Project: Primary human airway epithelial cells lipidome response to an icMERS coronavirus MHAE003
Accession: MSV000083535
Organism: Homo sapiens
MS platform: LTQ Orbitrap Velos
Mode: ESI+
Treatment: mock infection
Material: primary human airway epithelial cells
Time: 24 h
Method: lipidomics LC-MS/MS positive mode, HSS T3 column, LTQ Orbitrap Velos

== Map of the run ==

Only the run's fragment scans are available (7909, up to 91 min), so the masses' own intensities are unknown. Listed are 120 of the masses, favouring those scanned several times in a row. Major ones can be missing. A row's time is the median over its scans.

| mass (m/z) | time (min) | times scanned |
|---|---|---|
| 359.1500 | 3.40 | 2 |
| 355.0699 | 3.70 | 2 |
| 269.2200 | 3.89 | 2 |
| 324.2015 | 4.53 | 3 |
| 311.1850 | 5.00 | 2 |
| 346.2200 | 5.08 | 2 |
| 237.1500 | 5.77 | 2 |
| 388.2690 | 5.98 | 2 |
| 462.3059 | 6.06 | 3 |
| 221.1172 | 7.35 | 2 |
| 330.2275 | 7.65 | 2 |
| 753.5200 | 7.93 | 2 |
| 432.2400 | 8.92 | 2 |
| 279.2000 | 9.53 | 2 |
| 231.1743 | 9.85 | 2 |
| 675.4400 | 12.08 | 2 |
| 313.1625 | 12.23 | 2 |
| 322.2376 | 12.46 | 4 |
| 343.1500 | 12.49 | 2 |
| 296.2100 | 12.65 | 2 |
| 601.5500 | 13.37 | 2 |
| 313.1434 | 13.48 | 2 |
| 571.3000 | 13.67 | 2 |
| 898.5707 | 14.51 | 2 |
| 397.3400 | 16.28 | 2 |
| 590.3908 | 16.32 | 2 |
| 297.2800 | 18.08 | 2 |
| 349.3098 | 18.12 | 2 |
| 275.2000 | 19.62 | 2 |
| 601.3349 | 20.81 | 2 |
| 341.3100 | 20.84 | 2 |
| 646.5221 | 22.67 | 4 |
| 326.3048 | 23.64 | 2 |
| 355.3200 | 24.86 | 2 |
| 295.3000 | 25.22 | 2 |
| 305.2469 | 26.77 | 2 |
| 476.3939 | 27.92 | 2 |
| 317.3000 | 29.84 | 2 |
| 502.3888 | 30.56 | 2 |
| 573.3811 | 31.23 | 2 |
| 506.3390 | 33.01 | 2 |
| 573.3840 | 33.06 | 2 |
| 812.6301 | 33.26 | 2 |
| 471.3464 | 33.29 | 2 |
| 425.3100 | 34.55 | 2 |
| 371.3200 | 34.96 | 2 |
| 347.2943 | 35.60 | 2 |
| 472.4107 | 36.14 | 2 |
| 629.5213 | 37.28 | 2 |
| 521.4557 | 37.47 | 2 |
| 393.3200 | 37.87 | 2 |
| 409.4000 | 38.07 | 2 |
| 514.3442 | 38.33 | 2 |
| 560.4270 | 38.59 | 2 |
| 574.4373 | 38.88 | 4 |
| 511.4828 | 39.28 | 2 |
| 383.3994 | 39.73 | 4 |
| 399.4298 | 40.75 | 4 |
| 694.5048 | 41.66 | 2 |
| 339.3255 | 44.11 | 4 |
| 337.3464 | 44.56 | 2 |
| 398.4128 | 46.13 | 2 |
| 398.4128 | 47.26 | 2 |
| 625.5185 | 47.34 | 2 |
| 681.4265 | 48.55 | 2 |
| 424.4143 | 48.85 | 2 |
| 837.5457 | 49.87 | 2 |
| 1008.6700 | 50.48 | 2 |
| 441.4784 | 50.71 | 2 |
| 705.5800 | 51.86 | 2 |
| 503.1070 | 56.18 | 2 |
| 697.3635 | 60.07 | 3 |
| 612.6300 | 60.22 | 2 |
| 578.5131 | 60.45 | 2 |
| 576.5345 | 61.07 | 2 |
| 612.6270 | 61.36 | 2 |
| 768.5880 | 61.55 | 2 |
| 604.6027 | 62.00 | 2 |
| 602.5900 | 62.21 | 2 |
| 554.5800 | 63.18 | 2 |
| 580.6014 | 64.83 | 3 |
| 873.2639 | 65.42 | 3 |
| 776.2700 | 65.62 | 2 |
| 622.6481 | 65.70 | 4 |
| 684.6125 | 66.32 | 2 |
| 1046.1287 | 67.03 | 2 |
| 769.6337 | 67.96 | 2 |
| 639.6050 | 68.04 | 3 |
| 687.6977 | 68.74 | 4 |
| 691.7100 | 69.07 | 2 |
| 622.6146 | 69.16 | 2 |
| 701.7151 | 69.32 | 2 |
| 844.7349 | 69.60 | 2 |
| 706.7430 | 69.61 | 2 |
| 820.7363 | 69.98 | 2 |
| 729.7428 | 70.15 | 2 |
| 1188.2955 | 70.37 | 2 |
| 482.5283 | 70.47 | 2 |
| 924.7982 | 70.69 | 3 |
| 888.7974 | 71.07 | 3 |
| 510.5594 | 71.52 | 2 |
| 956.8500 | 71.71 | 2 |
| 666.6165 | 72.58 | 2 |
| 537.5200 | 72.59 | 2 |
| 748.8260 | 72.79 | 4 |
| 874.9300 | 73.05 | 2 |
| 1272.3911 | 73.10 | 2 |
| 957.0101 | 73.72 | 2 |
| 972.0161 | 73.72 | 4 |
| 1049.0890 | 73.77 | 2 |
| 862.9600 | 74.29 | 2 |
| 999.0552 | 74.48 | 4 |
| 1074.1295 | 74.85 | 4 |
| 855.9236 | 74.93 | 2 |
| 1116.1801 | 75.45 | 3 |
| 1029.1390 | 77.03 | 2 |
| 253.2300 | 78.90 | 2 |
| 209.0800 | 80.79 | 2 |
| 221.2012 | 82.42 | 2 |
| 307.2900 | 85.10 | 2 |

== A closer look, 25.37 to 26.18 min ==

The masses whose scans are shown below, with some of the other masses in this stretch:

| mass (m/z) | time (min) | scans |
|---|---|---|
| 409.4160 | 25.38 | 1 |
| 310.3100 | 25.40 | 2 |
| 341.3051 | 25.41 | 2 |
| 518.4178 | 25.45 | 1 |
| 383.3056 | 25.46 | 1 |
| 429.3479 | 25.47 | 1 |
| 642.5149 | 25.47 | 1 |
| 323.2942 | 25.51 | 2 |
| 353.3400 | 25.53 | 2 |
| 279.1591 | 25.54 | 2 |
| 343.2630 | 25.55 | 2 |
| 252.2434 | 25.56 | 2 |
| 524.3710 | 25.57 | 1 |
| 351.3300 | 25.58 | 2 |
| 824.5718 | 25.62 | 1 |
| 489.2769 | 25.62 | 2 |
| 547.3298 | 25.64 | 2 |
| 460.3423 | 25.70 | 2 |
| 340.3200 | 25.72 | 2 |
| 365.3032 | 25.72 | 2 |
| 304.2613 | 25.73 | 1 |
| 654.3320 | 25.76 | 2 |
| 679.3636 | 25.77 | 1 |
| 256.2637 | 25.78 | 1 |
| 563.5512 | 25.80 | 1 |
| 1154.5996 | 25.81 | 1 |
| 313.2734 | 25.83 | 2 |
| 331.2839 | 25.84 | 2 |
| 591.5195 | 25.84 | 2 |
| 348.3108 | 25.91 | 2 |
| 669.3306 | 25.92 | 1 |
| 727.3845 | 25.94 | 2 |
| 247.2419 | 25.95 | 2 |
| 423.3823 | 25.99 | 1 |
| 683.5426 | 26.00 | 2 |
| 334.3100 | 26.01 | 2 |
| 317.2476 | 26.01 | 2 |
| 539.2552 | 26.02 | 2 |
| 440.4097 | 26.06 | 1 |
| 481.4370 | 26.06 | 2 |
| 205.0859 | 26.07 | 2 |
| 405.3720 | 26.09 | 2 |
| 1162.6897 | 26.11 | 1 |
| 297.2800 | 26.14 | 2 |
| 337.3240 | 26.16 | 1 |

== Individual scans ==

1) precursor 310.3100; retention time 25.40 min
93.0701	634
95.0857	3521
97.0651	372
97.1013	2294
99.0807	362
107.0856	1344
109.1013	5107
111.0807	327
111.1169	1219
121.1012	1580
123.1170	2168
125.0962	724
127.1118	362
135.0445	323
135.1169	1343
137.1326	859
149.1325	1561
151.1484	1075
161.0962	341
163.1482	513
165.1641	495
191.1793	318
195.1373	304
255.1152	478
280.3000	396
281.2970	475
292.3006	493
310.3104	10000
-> Best ion formula, uncertain: C20H40NO+.
Assigned peaks:
- 93.0701 C7H9+
- 95.0857 C7H11+
- 97.0651 C6H9O+
- 97.1013 C7H13+
- 99.0807 C6H11O+
- 107.0856 C8H11+
- 109.1013 C8H13+
- 111.0807 C7H11O+
- 111.1169 C8H15+
- 121.1012 C9H13+
- 123.1170 C9H15+
- 125.0962 C8H13O+
- 127.1118 C8H15O+
- 135.1169 C10H15+
- 137.1326 C10H17+
- 149.1325 C11H17+
- 151.1484 C11H19+
- 163.1482 C12H19+
- 165.1641 C12H21+
- 280.3000 C19H38N+ loss of CH2O
- 292.3006 C20H38N+ loss of H2O
- 310.3104 precursor

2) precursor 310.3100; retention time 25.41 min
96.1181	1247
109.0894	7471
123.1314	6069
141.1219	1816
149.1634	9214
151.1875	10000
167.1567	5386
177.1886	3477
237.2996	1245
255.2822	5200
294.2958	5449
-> Best ion formula, uncertain: C20H40NO+. This scan alone may not settle the call. Some main peaks are unassigned, so the spectrum may be mixed.

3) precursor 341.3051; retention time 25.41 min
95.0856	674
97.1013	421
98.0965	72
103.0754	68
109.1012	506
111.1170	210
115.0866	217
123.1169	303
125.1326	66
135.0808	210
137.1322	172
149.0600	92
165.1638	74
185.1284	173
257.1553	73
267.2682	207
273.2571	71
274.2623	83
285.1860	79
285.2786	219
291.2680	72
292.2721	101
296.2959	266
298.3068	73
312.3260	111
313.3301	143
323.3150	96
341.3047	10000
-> Ion formula C21H41O3+; adduct and structure open.
Assigned peaks:
- 95.0856 C7H11+
- 97.1013 C7H13+
- 103.0754 C5H11O2+
- 109.1012 C8H13+
- 111.1170 C8H15+
- 123.1169 C9H15+
- 125.1326 C9H17+
- 135.0808 C9H11O+
- 137.1322 C10H17+
- 165.1638 C12H21+
- 267.2682 C18H35O+ loss of C3H6O2
- 273.2571 C20H33+
- 285.2786 C18H37O2+ loss of C3H4O
- 291.2680 C20H35O+
- 341.3047 precursor

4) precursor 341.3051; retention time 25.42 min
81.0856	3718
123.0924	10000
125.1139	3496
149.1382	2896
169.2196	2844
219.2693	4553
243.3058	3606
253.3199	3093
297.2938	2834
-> Ion formula C21H41O3+; adduct and structure open. This scan alone may not settle the call. Some main peaks are unassigned, so the spectrum may be mixed.

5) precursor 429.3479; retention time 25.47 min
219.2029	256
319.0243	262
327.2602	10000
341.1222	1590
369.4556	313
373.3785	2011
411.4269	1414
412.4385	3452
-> Best ion formula, uncertain: C27H45N2O2+. This scan alone may not settle the call. Some main peaks are unassigned, so the spectrum may be mixed.

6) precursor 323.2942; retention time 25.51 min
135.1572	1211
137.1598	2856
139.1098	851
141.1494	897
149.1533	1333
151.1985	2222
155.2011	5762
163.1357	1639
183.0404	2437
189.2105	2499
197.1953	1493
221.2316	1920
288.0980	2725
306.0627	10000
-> Best ion formula, uncertain: C21H39O2+. This scan alone may not settle the call. Some main peaks are unassigned, so the spectrum may be mixed.

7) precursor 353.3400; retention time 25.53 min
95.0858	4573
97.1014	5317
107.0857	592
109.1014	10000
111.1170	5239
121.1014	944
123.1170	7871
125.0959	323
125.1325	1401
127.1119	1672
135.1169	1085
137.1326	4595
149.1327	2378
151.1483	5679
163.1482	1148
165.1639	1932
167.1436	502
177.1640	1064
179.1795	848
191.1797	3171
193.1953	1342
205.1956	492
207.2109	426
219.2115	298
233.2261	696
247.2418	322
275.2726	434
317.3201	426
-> C23H45O2+; most likely C23H44O2 as [M+H]+. No structure assigned.
Assigned peaks:
- 95.0858 C7H11+
- 97.1014 C7H13+
- 107.0857 C8H11+
- 109.1014 C8H13+
- 111.1170 C8H15+
- 121.1014 C9H13+
- 123.1170 C9H15+
- 125.1325 C9H17+
- 127.1119 C8H15O+
- 135.1169 C10H15+
- 137.1326 C10H17+
- 149.1327 C11H17+
- 151.1483 C11H19+
- 163.1482 C12H19+
- 165.1639 C12H21+
- 167.1436 C11H19O+
- 177.1640 C13H21+
- 179.1795 C13H23+
- 191.1797 C14H23+
- 193.1953 C14H25+
- 207.2109 C15H27+
- 275.2726 C20H35+
- 317.3201 C23H41+ loss of 2 H2O

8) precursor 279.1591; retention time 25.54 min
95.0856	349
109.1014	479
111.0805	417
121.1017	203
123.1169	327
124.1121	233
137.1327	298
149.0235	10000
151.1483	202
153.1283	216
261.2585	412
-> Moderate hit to Dibutyl phthalate, CCCCOC(=O)c1ccccc1C(=O)OCCCC; C16H22O4 as [M+H]+. The formula is firmer than the structure.
Assigned peaks:
- 95.0856 C7H11+
- 109.1014 C8H13+
- 121.1017 C9H13+
- 123.1169 C9H15+
- 137.1327 C10H17+
- 149.0235 C8H5O3+
- 153.1283 C10H17O+

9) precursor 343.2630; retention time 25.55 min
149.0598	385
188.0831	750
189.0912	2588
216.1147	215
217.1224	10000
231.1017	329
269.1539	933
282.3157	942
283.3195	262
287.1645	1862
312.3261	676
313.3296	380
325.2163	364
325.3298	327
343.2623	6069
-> Ranked ion formulas (unconfirmed): C23H35O2+, score 0.40.

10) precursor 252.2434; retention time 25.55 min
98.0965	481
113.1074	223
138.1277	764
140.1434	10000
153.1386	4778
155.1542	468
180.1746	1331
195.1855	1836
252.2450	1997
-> C15H30N3+; most likely C15H29N3 as [M+H]+. No structure assigned.
Assigned peaks:
- 98.0965 C6H12N+
- 138.1277 C9H16N+
- 140.1434 C9H18N+
- 153.1386 C9H17N2+ loss of C6H13N
- 155.1542 C9H19N2+ loss of C6H11N
- 180.1746 C12H22N+ loss of C3H8N2
- 195.1855 C12H23N2+ loss of C3H7N
- 252.2450 precursor

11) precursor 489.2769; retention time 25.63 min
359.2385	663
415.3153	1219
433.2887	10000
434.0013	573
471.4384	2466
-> [M+H-H2O]+ of C27H42N2O5S; best candidate, uncertain: Ixabepilone, CC(=Cc1csc(C)n1)C1CC2OC2(C)CCCC(C)C(O)C(C)C(=O)C(C)(C)C(O)CC(=O)N1.
Assigned peaks:
- 433.2887 C25H41N2O2S+ loss of C2O2

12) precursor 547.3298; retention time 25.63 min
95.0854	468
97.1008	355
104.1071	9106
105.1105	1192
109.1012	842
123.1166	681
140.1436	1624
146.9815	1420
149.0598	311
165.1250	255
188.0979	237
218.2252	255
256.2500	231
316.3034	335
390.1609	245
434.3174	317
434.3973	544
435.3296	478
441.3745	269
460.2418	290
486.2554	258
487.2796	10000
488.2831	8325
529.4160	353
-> Low-mass fragments fit 140.1436 C9H18N+, 123.1166 C9H15+, 109.1012 C8H13+, 104.1071 C5H14NO+.

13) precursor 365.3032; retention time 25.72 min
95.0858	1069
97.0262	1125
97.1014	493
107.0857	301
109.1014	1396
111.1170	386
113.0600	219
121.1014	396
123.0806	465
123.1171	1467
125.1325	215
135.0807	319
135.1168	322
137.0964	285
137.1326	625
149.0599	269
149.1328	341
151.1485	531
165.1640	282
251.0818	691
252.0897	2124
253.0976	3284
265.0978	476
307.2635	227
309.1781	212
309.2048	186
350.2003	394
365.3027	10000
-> Low-mass fragments fit 165.1640 C12H21+, 151.1485 C11H19+, 149.1328 C11H17+, 137.1326 C10H17+, 135.1168 C10H15+, 125.1325 C9H17+, 123.1171 C9H15+, 121.1014 C9H13+, 111.1170 C8H15+, 109.1014 C8H13+, 107.0857 C8H11+, 97.1014 C7H13+, 95.0858 C7H11+.

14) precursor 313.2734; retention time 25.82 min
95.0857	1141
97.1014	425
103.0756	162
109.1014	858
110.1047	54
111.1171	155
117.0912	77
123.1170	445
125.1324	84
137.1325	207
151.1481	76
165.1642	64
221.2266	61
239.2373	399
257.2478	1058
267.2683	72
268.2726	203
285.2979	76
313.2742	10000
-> Ion formula C19H37O3+; adduct and structure open.
Assigned peaks:
- 95.0857 C7H11+
- 97.1014 C7H13+
- 103.0756 C5H11O2+
- 109.1014 C8H13+
- 111.1171 C8H15+
- 117.0912 C6H13O2+
- 123.1170 C9H15+
- 125.1324 C9H17+
- 137.1325 C10H17+
- 151.1481 C11H19+
- 165.1642 C12H21+
- 221.2266 C16H29+ loss of C3H8O3
- 239.2373 C16H31O+ loss of C3H6O2
- 257.2478 C16H33O2+ loss of C3H4O
- 267.2683 C18H35O+ loss of CH2O2
- 313.2742 precursor

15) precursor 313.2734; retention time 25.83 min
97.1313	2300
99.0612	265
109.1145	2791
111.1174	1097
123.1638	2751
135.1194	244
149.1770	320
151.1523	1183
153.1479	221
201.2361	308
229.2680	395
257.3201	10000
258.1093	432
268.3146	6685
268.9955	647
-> Ion formula C19H37O3+; adduct and structure open. This scan alone may not settle the call. Some main peaks are unassigned, so the spectrum may be mixed.

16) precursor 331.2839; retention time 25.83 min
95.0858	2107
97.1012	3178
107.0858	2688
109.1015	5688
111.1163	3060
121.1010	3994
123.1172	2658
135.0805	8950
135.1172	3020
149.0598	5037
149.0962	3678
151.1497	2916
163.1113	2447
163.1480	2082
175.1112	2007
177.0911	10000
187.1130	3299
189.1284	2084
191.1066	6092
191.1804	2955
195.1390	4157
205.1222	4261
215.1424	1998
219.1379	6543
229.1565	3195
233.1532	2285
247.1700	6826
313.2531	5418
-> C19H39O4+; most likely C19H38O4 as [M+H]+. No structure assigned.

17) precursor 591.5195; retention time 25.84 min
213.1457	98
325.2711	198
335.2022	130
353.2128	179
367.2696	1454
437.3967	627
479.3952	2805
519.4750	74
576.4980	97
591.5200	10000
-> Likely inorganic or metal-containing ion. This scan alone may not settle the call.

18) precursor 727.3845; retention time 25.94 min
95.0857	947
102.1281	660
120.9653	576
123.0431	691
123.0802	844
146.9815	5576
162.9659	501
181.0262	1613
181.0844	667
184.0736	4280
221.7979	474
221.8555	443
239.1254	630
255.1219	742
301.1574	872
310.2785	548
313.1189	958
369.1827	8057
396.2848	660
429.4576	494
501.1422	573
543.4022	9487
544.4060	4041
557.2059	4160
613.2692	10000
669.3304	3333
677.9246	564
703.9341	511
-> Low-mass fragments fit 102.1281 C6H16N+, 95.0857 C7H11+.

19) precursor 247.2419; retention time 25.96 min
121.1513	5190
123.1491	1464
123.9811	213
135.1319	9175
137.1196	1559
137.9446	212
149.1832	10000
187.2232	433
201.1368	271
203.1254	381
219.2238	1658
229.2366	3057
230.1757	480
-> Ion formula C18H31+; adduct and structure open. This scan alone may not settle the call. Some main peaks are unassigned, so the spectrum may be mixed.

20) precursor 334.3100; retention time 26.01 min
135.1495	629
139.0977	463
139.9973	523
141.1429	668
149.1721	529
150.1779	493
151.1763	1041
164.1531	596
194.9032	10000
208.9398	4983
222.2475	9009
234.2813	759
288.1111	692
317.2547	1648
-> Ion formula C22H40NO+; adduct and structure open. This scan alone may not settle the call. Some main peaks are unassigned, so the spectrum may be mixed.

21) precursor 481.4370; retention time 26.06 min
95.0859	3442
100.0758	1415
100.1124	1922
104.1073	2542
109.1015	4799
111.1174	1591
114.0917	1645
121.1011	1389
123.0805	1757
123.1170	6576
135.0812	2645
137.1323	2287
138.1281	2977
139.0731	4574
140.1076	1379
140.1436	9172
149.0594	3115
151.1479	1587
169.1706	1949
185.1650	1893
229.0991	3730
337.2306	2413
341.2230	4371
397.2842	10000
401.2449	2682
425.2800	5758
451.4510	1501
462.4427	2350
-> Low-mass fragments fit 169.1706 C10H21N2+, 151.1479 C11H19+, 140.1436 C9H18N+, 140.1076 C8H14NO+, 138.1281 C9H16N+, 137.1323 C10H17+, 135.0812 C9H11O+, 123.1170 C9H15+, 121.1011 C9H13+, 111.1174 C8H15+, 109.1015 C8H13+, 104.1073 C5H14NO+, 100.1124 C6H14N+, 95.0859 C7H11+.

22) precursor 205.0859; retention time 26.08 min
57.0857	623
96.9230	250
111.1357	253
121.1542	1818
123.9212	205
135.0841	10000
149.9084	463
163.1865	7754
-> Ion formula C12H13O3+; adduct and structure open. This scan alone may not settle the call. Some main peaks are unassigned, so the spectrum may be mixed.

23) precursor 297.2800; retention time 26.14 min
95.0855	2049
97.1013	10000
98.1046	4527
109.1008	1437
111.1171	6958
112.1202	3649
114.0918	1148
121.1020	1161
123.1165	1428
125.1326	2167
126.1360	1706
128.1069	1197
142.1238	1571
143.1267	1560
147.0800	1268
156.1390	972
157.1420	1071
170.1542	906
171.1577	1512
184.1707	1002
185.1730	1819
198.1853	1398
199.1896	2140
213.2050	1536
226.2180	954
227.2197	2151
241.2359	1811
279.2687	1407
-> Low-mass fragments fit 125.1326 C9H17+, 123.1165 C9H15+, 111.1171 C8H15+, 109.1008 C8H13+, 97.1013 C7H13+, 95.0855 C7H11+.

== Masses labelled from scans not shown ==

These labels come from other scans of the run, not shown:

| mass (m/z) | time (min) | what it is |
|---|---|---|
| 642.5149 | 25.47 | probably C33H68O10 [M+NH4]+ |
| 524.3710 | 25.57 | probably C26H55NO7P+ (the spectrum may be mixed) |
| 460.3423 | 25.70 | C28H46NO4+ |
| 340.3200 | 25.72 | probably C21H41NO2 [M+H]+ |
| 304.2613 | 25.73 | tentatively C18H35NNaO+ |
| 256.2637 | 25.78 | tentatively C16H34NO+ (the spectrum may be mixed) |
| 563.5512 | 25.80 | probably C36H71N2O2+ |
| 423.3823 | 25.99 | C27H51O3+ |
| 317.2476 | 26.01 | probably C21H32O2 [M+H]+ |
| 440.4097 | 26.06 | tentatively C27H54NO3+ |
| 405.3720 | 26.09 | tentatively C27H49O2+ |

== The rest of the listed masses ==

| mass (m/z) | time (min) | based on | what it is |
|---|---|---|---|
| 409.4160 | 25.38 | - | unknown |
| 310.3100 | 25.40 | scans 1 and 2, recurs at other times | tentatively C20H40NO+ (perhaps background, or a peak's tail) |
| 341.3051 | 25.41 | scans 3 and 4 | C21H41O3+ |
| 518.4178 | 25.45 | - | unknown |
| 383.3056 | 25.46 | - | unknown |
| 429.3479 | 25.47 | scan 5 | tentatively C27H45N2O2+ (the spectrum may be mixed) |
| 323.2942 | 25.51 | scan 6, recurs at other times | tentatively C21H39O2+ (the spectrum may be mixed) (perhaps background, or a peak's tail) |
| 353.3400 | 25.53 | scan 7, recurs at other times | probably C23H44O2 [M+H]+ (perhaps background, or a peak's tail) |
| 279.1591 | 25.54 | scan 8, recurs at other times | tentatively Dibutyl phthalate or an isomer, C16H22O4 [M+H]+, usually a lab contaminant (perhaps background, or a peak's tail) |
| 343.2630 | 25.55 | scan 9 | unknown |
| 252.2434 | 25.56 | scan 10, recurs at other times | probably C15H29N3 [M+H]+ (perhaps background, or a peak's tail) |
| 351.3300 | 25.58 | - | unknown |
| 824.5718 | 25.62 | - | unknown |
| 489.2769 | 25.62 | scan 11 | tentatively Ixabepilone, C27H42N2O5S [M+H-H2O]+ |
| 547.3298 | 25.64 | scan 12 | unknown |
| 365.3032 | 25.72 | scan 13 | unknown |
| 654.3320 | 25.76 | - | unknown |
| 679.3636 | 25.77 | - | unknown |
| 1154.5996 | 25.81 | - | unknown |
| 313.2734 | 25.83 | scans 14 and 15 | C19H37O3+ |
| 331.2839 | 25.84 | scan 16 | probably C19H38O4 [M+H]+ |
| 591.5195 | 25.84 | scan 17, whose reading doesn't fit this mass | unknown |
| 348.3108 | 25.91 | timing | probably [M+NH4]+ of the molecule that gives 331.2839 (C19H38O4) |
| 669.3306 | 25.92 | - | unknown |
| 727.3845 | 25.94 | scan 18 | unknown |
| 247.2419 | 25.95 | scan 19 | probably C18H31+ (the spectrum may be mixed) |
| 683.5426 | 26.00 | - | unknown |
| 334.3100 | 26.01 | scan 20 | probably C22H40NO+ (the spectrum may be mixed) |
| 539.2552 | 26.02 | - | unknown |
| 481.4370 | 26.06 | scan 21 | unknown |
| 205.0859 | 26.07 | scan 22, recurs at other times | probably C12H13O3+ (the spectrum may be mixed) (perhaps background, or a peak's tail) |
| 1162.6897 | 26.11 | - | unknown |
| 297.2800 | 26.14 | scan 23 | unknown |
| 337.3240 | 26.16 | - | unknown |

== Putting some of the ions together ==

- At 25.84 min, 2 masses probably come from one molecule, C19H38O4: 331.2839 [M+H]+ and 348.3108 [M+NH4]+.